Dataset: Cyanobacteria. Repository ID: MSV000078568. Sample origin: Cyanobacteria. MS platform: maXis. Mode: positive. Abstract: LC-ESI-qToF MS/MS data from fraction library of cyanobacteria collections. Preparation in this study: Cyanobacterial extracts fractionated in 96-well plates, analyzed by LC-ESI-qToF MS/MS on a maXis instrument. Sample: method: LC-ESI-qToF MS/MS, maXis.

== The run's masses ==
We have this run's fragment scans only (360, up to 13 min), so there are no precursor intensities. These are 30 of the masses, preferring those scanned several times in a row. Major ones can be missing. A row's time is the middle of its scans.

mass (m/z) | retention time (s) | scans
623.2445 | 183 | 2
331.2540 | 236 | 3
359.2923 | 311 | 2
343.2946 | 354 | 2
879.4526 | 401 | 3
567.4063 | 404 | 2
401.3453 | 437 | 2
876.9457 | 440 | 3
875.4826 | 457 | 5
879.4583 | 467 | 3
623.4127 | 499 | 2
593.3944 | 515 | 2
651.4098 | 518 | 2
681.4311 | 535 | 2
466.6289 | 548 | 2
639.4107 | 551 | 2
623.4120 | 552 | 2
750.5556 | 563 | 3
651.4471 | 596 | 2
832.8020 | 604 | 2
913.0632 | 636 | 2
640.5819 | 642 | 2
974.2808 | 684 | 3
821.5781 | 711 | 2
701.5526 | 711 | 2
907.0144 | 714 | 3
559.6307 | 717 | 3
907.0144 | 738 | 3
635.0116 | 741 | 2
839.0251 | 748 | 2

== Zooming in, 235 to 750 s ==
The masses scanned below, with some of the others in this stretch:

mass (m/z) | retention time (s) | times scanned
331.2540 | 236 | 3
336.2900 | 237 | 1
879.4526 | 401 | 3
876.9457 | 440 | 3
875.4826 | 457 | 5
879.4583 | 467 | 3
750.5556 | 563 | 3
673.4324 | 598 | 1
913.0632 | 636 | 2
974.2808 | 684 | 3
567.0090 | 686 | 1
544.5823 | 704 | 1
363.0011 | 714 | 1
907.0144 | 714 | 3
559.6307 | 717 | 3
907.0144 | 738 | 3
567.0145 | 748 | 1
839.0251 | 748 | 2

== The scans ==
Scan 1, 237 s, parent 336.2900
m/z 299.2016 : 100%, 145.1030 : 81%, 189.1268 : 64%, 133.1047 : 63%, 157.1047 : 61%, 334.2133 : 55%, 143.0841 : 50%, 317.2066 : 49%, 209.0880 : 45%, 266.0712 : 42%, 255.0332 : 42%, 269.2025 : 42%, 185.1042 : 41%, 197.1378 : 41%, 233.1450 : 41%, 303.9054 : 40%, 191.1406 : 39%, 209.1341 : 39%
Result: Ion formula probably C21H38NO2+.

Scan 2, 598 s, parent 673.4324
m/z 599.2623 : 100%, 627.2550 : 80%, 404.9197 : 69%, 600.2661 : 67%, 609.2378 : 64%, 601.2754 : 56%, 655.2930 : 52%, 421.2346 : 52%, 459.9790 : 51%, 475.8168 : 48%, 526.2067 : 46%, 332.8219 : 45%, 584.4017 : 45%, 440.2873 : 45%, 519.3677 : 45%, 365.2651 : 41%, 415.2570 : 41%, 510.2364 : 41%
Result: Ion formula probably C34H66KO10+. Another ion of the same compound would help confirm this.

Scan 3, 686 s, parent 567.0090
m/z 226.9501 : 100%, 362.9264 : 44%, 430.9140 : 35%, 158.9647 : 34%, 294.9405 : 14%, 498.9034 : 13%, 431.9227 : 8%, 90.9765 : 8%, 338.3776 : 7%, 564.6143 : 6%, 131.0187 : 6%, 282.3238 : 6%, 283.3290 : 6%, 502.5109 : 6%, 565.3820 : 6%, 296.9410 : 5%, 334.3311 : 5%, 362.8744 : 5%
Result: Reads as inorganic or metal-containing ion. This scan alone may not settle the call.

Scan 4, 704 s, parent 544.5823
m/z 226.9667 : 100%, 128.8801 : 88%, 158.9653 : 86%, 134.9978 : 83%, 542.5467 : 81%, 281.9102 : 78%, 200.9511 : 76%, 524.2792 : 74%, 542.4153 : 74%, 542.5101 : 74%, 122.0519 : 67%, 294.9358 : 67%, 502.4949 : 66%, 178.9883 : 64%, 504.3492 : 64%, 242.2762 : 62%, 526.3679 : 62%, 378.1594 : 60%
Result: Ion formula probably C36H75NNa+. Another ion of the same compound would help confirm this.

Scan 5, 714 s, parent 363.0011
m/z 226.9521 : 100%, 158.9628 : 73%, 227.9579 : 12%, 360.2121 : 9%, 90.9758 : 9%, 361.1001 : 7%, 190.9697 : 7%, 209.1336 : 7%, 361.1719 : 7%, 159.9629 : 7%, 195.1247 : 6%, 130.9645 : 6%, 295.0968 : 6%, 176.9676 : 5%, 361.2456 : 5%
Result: Reads as inorganic or metal-containing ion.

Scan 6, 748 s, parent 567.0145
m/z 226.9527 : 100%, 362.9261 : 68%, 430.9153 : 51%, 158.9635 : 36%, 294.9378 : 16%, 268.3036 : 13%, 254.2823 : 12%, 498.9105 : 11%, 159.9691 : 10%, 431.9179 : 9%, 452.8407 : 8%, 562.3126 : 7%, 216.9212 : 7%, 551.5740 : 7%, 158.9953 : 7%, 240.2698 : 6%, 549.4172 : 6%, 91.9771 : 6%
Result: Reads as inorganic or metal-containing ion. This scan alone may not settle the call.

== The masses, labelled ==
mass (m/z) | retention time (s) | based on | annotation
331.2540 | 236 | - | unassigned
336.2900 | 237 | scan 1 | tentatively C21H38NO2+
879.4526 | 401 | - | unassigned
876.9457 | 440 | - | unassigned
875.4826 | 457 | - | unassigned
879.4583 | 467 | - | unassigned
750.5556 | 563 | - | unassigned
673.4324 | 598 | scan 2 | tentatively C34H66KO10+
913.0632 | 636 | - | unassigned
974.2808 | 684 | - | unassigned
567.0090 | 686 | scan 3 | probably an inorganic or metal-containing ion
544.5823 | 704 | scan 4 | tentatively C36H75NNa+
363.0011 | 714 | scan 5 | probably an inorganic or metal-containing ion
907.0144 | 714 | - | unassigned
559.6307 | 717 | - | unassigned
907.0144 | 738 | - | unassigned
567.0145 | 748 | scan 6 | probably an inorganic or metal-containing ion
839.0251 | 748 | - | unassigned